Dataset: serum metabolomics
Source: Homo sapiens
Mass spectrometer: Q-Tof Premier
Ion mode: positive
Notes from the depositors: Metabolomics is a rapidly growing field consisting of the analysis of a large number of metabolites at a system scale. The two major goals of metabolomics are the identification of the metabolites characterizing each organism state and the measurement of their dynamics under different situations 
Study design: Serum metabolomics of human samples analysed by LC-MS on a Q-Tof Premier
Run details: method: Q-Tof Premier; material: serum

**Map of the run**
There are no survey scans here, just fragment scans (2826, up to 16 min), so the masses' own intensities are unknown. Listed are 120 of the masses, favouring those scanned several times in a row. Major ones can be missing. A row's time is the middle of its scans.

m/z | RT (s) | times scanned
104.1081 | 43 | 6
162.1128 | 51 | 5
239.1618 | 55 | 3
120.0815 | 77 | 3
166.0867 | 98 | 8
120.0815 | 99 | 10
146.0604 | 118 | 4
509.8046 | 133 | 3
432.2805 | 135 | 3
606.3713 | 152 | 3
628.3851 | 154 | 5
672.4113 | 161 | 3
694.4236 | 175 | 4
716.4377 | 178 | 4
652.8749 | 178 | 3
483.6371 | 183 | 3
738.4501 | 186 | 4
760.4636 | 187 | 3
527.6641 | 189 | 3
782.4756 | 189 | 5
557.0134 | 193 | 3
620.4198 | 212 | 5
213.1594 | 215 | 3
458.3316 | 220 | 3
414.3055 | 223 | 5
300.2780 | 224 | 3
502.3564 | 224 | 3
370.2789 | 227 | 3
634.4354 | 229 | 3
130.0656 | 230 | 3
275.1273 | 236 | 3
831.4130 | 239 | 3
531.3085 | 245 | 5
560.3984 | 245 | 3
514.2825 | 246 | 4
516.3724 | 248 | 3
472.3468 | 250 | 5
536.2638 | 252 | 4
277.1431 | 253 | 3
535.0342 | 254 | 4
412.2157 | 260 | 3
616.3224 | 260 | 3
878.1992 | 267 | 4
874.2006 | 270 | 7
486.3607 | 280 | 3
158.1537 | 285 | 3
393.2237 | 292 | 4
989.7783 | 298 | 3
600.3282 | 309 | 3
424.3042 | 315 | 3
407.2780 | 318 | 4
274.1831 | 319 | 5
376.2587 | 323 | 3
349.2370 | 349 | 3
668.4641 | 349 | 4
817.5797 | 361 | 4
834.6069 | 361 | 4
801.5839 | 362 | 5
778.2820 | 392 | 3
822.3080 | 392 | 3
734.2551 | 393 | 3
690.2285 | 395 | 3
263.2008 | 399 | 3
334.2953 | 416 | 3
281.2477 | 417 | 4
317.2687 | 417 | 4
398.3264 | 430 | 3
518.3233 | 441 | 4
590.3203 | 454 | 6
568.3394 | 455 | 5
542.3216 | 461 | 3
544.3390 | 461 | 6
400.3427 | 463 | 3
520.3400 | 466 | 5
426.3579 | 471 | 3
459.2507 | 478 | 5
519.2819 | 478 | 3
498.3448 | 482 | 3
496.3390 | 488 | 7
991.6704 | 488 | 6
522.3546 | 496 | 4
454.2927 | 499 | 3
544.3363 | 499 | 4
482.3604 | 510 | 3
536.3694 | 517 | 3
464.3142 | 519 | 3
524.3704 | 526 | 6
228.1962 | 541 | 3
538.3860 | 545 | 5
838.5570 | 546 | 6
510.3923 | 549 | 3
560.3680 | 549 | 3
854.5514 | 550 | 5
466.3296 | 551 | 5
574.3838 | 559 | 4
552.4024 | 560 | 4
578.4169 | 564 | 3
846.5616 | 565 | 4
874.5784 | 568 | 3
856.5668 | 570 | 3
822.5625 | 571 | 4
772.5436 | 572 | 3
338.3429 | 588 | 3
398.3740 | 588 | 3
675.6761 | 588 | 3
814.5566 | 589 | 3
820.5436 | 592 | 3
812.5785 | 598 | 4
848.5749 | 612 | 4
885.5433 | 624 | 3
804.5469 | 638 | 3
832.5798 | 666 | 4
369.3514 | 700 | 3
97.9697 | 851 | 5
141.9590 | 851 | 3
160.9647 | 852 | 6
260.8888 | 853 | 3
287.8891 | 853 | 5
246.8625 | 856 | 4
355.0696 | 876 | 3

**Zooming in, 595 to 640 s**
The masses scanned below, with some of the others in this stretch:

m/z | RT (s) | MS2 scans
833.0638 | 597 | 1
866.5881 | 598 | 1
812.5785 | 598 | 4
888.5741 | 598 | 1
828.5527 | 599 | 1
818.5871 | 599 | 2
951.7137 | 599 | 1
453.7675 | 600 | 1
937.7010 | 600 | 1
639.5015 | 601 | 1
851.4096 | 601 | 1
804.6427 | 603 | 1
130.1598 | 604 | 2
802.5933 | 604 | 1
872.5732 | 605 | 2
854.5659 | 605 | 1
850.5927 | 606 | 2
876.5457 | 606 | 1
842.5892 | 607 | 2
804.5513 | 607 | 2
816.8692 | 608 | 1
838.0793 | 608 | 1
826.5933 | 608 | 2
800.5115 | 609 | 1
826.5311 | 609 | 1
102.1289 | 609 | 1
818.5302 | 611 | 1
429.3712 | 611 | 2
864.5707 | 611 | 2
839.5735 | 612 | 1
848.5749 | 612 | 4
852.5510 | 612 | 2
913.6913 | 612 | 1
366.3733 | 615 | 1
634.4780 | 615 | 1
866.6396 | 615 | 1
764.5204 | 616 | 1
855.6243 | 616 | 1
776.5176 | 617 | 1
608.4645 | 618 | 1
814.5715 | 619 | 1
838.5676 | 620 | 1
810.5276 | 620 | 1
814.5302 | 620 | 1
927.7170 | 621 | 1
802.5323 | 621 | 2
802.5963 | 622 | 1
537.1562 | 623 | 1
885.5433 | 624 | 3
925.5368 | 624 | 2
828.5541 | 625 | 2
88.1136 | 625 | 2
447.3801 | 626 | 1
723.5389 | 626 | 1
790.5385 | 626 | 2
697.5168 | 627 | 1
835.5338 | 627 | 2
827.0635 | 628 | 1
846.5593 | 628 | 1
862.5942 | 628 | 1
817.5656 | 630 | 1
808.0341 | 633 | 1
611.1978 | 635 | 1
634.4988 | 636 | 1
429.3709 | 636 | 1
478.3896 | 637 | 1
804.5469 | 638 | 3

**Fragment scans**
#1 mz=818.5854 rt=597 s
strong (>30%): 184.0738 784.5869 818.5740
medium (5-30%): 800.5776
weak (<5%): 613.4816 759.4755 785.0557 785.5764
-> Best ion formula, uncertain: C44H85NO10P+.

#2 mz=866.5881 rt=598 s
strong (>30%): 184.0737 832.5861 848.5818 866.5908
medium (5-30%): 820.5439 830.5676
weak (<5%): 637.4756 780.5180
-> Probably PC 40:6;O2, C48H84NO10P, as [M+H]+. Estimated probability 0.72.
Fragment ions: 184.0737: C5H15NO4P+; 830.5676: C48H81NO8P+ (loss of 2 H2O); 848.5818: C48H83NO9P+ (loss of H2O); 866.5908: precursor

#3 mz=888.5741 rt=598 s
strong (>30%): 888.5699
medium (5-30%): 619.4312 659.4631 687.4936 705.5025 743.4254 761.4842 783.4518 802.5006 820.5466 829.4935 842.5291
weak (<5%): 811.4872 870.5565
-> Appears at about the same time as scan 2, and together they fit one molecule, C48H84NO10P, as [M+H]+ there and [M+Na]+ here. So this ion is probably C48H84NNaO10P+.
Ranked candidates for C48H84NO10P [M+Na]+: 0.06 CCC=CCC(O)C=CC=CCCCCCCCC(=O)OC(COC(=O)CCCCCCCCCCc1oc(CCCCC)c(C)c1C)COP(=O)([O-])OCC[N+](C)(C)C; 0.05 CCC=CCC(O)C=CC=CCCCCCCCC(=O)OCC(COP(=O)([O-])OCC[N+](C)(C)C)OC(=O)CCCCCCCCCCc1oc(CCCCC)c(C)c1C; 0.04 CCCCCCCCC=CCC=CC=CC(O)CCCC(=O)OCC(COP(=O)([O-])OCC[N+](C)(C)C)OC(=O)CCCCCCCCc1oc(CCCCC)c(C)c1C; 0.03 CCCCCCCCC=CCC=CC=CC(O)CCCC(=O)OC(COC(=O)CCCCCCCCc1oc(CCCCC)c(C)c1C)COP(=O)([O-])OCC[N+](C)(C)C; 0.03 CCCCCCCCC=CCC=CC=CC(O)CCCC(=O)OCC(COP(=O)([O-])OCC[N+](C)(C)C)OC(=O)CCCCCCCCCCc1oc(CCC)c(C)c1C; 0.79 none of these
Fragment ions: 743.4254: C40H65NaO9P+ (loss of C8H19NO); 761.4842: C43H70O9P+; 842.5291: C46H78NNaO9P+ (loss of C2H6O); 888.5699: precursor

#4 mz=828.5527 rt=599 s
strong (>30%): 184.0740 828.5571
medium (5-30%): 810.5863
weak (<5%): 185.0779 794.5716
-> Fragments are those of a phosphatidylcholine. Mass fits PC 40:9, C48H78NO8P, as [M+H]+. Sum composition; the individual chains are not resolved.
Fragment ions: 184.0740: C5H15NO4P+; 828.5571: precursor

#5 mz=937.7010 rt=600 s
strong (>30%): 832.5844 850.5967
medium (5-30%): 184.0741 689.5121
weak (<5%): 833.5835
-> Best ion formula, uncertain: C53H98N2O9P+. Much of the strong signal is not assigned to this ion.

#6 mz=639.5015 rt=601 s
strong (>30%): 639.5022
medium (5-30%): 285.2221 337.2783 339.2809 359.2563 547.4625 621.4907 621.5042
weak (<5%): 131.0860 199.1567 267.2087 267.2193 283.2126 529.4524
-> Best ion formula, uncertain: C41H67O5+. This scan alone may not settle the call.

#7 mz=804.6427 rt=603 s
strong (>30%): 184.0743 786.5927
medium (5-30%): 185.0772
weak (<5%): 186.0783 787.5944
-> [M+H]+ of PC 37:0, C45H90NO8P (rule-based lipid annotation).
Fragment ions: 184.0743: C5H15NO4P+

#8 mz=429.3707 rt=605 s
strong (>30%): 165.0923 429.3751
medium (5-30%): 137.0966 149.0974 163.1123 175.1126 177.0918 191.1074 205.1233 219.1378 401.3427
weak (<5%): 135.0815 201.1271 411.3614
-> The ion is C29H49O2+. Estimated probability 0.99. Likely class: Prenol lipids.
Ranked candidates: 0.12 Cc1c(C)c2c(c(C)c1O)C=CC(C)(CCCC(C)CCCC(C)CCCC(C)C)O2 as [M+H]+; 0.09 Tocopherylquinone, CC1=C(C)C(=O)C(CCC(C)(O)CCCC(C)CCCC(C)CCCC(C)C)=C(C)C1=O as [M+H-H2O]+; 0.04 Cc1c(C)c2c(c(C)c1O)CCC(C)(CCCC(C)CCCC(C)CCCC(C)(C)O)O2 as [M+H-H2O]+; 0.03 13-hydroxy-alpha-tocopherol, Cc1c(C)c2c(c(C)c1O)CCC(C)(CCCC(C)CCCC(C)CCCC(C)CO)O2 as [M+H-H2O]+; 0.72 none of these
Fragment ions: 137.0966: C9H13O+; 149.0974: C10H13O+; 163.1123: C11H15O+; 165.0923: C10H13O2+; 175.1126: C12H15O+; 177.0918: C11H13O2+; 191.1074: C12H15O2+; 201.1271: C14H17O+; 205.1233: C13H17O2+; 219.1378: C14H19O2+; 401.3427: C27H45O2+ (loss of C2H4); 429.3751: precursor

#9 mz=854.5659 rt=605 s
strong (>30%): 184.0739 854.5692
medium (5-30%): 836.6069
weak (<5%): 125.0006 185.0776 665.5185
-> [M+H]+ of PC 42:10, C50H80NO8P (rule-based lipid annotation).
Fragment ions: 184.0739: C5H15NO4P+; 854.5692: precursor

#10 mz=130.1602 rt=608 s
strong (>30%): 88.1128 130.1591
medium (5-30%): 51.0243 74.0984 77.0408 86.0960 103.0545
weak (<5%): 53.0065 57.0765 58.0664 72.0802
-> The ion is C8H20N+. Estimated probability 1.00. Likely class: Organonitrogen compounds.
Fragment ions: 58.0664: C3H8N+ (loss of C5H12); 86.0960: C5H12N+ (loss of C3H8); 88.1128: C5H14N+ (loss of C3H6); 130.1591: precursor

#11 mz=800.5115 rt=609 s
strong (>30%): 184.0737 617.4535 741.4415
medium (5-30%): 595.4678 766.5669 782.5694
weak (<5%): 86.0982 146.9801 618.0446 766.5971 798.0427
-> Best ion formula, uncertain: C44H76NNaO8P+. Estimated probability 0.77. Likely class: Glycerophospholipids.

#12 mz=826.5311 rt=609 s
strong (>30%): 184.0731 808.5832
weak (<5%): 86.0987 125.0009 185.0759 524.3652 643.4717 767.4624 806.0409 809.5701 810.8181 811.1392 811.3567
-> The ion is C46H78NNaO8P+. Estimated probability 0.92. Likely class: Glycerophospholipids. This ion alone may not settle the call.

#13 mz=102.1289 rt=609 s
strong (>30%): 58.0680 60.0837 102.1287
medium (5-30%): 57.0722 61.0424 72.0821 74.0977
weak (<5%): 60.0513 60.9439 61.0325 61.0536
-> Neutral losses: C2H4 to 74.0977. Fragments with one fitting formula: 74.0977 C4H12N+, 72.0821 C4H10N+.

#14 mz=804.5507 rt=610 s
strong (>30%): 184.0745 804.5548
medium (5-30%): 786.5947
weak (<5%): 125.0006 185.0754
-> Lipid: PC 38:7 (C46H78NO8P, [M+H]+).
Fragment ions: 184.0745: C5H15NO4P+; 804.5548: precursor

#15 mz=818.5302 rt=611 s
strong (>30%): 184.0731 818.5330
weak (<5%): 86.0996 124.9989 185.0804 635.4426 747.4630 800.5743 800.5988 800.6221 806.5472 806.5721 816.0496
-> Lipid PC 38:8;O (C46H76NO9P, [M+H]+); chains and positions are not fixed. Estimated probability 0.91.
Fragment ions: 184.0731: C5H15NO4P+; 185.0804: C9H13O4+; 818.5330: precursor

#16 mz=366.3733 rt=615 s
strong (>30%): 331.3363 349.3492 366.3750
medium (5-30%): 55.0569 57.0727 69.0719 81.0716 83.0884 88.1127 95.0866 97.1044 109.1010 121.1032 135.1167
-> A weak lead: FA 24:1 amide, C24H47NO, [M+H]+. Estimated probability 0.51.
Fragment ions: 81.0716: C6H9+; 88.1127: C5H14N+; 95.0866: C7H11+; 109.1010: C8H13+; 135.1167: C10H15+; 331.3363: C24H43+ (loss of H2O + NH3); 349.3492: C24H45O+ (loss of NH3); 366.3750: precursor

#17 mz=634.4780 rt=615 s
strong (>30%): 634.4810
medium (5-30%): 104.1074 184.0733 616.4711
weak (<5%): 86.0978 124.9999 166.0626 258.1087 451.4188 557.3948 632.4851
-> C34H69NO7P+; most likely C34H68NO7P as [M+H]+. No structure assigned. Estimated probability 0.98. Likely class: Glycerophospholipids.
Fragment ions: 86.0978: C5H12N+; 104.1074: C5H14NO+; 124.9999: C2H6O4P+; 184.0733: C5H15NO4P+; 616.4711: C34H67NO6P+ (loss of H2O); 634.4810: precursor

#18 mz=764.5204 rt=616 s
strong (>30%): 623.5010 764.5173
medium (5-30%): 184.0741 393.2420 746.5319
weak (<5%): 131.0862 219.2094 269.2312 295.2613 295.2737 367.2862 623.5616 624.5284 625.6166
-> Level 4: C43H75NO8P+.
Fragment ions: 184.0741: C5H15NO4P+; 764.5173: precursor

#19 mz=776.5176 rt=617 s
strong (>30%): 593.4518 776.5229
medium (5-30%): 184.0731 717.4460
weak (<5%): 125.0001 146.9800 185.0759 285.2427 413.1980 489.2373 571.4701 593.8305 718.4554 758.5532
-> A weak lead: PC 34:4, C42H76NO8P, [M+Na]+. Estimated probability 0.52.
Fragment ions: 717.4460: C39H67NaO8P+ (loss of C3H9N); 776.5229: precursor

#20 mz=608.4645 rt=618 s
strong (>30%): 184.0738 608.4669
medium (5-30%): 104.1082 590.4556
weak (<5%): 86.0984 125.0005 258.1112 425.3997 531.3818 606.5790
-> LPC 24:0, C32H66NO7P, [M+H]+; lysophosphatidylcholine by its class-specific fragments.
Fragment ions: 104.1082: C5H14NO+; 125.0005: C2H6O4P+; 184.0738: C5H15NO4P+; 425.3997: C27H53O3+ (loss of C5H14NO4P); 531.3818: C29H56O6P+; 590.4556: C32H65NO6P+ (loss of H2O); 608.4669: precursor

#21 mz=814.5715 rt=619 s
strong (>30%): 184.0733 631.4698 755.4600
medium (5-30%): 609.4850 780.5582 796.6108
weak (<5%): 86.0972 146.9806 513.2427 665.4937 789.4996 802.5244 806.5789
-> C48H81NO7P+; most likely C48H82NO8P as [M+H-H2O]+. No structure assigned. Estimated probability 0.73.
Fragment ions: 184.0733: C5H15NO4P+

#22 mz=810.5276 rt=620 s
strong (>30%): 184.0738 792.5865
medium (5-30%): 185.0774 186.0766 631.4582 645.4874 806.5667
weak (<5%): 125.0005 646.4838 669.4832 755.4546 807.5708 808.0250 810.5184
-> The ion is C44H77NO10P+.

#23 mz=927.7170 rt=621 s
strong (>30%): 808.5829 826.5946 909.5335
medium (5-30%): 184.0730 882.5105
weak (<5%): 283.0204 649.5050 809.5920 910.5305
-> Best ion formula, uncertain: C52H100N2O9P+. Much of the strong signal is not assigned to this ion.

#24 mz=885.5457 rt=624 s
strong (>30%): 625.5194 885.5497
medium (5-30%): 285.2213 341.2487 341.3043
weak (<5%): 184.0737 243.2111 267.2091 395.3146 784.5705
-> C47H82O13P+; most likely C47H81O13P as [M+H]+. No structure assigned. Estimated probability 0.97. Likely class: Glycerophospholipids.
Fragment ions: 243.2111: C18H27+; 267.2091: C13H32O3P+; 285.2213: C20H29O+; 341.3043: C21H41O3+; 885.5497: precursor

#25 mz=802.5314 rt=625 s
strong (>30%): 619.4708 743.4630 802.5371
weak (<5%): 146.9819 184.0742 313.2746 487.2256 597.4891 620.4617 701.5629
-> Probably PC 36:5, C44H78NO8P, as [M+Na]+. Estimated probability 0.86.
Fragment ions: 146.9819: C2H5NaO4P+; 743.4630: C41H69NaO8P+ (loss of C3H9N); 802.5371: precursor

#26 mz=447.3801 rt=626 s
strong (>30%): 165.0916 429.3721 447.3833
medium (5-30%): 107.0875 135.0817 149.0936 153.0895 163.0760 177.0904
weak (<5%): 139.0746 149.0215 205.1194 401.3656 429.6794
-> C29H51O3+; most likely C29H50O3 as [M+H]+. No structure assigned. Estimated probability 0.85. Likely class: Prenol lipids.
Ranked candidates for C29H50O3 [M+H]+: 0.50 Tocopherylquinone, CC1=C(C)C(=O)C(CCC(C)(O)CCCC(C)CCCC(C)CCCC(C)C)=C(C)C1=O; 0.06 CC1=C(C)C(=O)C2(CCC(C)CCCC(C)CCCC(C)CCCC(C)C)OC2(C)C1=O; 0.06 CC1=C(C)C2=C(CCC(C)(CCCC(C)CCCC(C)CCCC(C)C)O2)C(C)(O)C1=O; 0.05 Cc1c(O)c(C)c2c(c1CO)OC(C)(CCCC(C)CCCC(C)CCCC(C)C)CC2; 0.04 CC1=C(C)C(C)(O)C(=O)C2=C1OC(C)(CCCC(C)CCCC(C)CCCC(C)C)CC2; 0.29 none of these
Fragment ions: 135.0817: C9H11O+; 139.0746: C8H11O2+; 163.0760: C10H11O2+; 165.0916: C10H13O2+; 177.0904: C11H13O2+; 429.3721: C29H49O2+ (loss of H2O); 447.3833: precursor

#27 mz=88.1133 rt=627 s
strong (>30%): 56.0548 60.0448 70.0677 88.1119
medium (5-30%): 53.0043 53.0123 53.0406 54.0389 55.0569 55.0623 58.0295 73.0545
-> No annotation.

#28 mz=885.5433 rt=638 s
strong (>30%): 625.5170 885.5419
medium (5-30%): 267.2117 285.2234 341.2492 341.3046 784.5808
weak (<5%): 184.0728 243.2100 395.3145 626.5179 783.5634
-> C47H82O13P+; most likely C47H81O13P as [M+H]+. No structure assigned. Estimated probability 0.97. Likely class: Glycerophospholipids.
Fragment ions: 243.2100: C18H27+; 285.2234: C20H29O+; 341.3046: C21H41O3+

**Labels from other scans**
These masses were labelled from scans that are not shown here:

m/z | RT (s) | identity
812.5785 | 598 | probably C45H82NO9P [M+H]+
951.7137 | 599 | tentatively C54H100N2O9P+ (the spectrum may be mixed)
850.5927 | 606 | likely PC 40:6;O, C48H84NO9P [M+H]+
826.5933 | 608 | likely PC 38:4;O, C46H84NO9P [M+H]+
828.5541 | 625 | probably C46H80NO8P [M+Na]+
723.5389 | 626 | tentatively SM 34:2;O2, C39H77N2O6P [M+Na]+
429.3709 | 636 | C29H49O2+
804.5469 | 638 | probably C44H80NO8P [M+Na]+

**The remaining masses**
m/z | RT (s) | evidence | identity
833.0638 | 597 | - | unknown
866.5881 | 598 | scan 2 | likely PC 40:6;O2, C48H84NO10P [M+H]+
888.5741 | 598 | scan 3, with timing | probably [M+Na]+ of the molecule that gives 866.5881 (likely PC 40:6;O2)
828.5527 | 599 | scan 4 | PC 40:9, C48H78NO8P [M+H]+
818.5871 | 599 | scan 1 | tentatively C44H85NO10P+
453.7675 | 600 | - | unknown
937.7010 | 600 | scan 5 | tentatively C53H98N2O9P+ (the spectrum may be mixed)
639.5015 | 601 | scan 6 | tentatively C41H67O5+
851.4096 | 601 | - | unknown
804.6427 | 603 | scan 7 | PC 37:0, C45H90NO8P [M+H]+
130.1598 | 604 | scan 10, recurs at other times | C8H20N+ (perhaps background, or a peak's tail)
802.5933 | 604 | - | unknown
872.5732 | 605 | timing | probably [M+Na]+ of the molecule that gives 850.5927 (likely PC 40:6;O)
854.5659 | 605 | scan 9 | PC 42:10, C50H80NO8P [M+H]+
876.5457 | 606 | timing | probably [M+Na]+ of the molecule that gives 854.5659 (PC 42:10)
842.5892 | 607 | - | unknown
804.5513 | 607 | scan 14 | PC 38:7, C46H78NO8P [M+H]+
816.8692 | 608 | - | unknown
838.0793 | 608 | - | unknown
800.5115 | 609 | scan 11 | tentatively C44H76NNaO8P+
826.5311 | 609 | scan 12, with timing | probably [M+Na]+ of the molecule that gives 804.5513 (PC 38:7)
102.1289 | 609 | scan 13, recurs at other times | unknown (perhaps background, or a peak's tail)
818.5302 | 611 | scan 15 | PC 38:8;O, C46H76NO9P [M+H]+
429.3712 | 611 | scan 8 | C29H49O2+
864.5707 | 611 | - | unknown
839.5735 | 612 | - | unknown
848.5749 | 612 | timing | probably [M+Na]+ of the molecule that gives 826.5933 (likely PC 38:4;O)
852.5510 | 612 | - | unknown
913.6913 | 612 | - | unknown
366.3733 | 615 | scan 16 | tentatively FA 24:1 amide, C24H47NO [M+H]+, usually a lab contaminant
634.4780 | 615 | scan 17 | probably C34H68NO7P [M+H]+
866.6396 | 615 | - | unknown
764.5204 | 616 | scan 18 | C43H75NO8P+
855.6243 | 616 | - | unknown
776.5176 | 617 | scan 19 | tentatively PC 34:4, C42H76NO8P [M+Na]+
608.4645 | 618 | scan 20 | LPC 24:0, C32H66NO7P [M+H]+
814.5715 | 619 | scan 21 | probably C48H82NO8P [M+H-H2O]+
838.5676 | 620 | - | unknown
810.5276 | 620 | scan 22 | probably C44H77NO10P+
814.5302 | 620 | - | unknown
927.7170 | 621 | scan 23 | tentatively C52H100N2O9P+ (the spectrum may be mixed)
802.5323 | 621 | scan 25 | likely PC 36:5, C44H78NO8P [M+Na]+
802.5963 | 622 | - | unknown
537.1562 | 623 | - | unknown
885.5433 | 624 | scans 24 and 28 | probably C47H81O13P [M+H]+
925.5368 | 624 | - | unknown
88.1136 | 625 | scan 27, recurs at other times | unknown (perhaps background, or a peak's tail)
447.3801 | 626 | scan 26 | probably C29H50O3 [M+H]+
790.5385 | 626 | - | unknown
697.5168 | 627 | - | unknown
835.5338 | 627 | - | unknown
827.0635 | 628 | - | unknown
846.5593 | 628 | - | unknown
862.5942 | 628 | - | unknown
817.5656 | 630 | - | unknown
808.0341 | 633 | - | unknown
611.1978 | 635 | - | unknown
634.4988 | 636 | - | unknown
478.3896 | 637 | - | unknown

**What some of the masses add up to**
- At 598 s, 2 masses probably come from one molecule, likely PC 40:6;O2 (C48H84NO10P): 866.5881 [M+H]+ and 888.5741 [M+Na]+.
- At 605 s, 2 masses probably come from one molecule, PC 42:10 (C50H80NO8P): 854.5659 [M+H]+ and 876.5457 [M+Na]+.
- At 606 s, 2 masses probably come from one molecule, likely PC 40:6;O (C48H84NO9P): 850.5927 [M+H]+ and 872.5732 [M+Na]+.
- At 607 s, 2 masses probably come from one molecule, PC 38:7 (C46H78NO8P): 804.5513 [M+H]+ and 826.5311 [M+Na]+.
- At 608 s, 2 masses probably come from one molecule, likely PC 38:4;O (C46H84NO9P): 826.5933 [M+H]+ and 848.5749 [M+Na]+.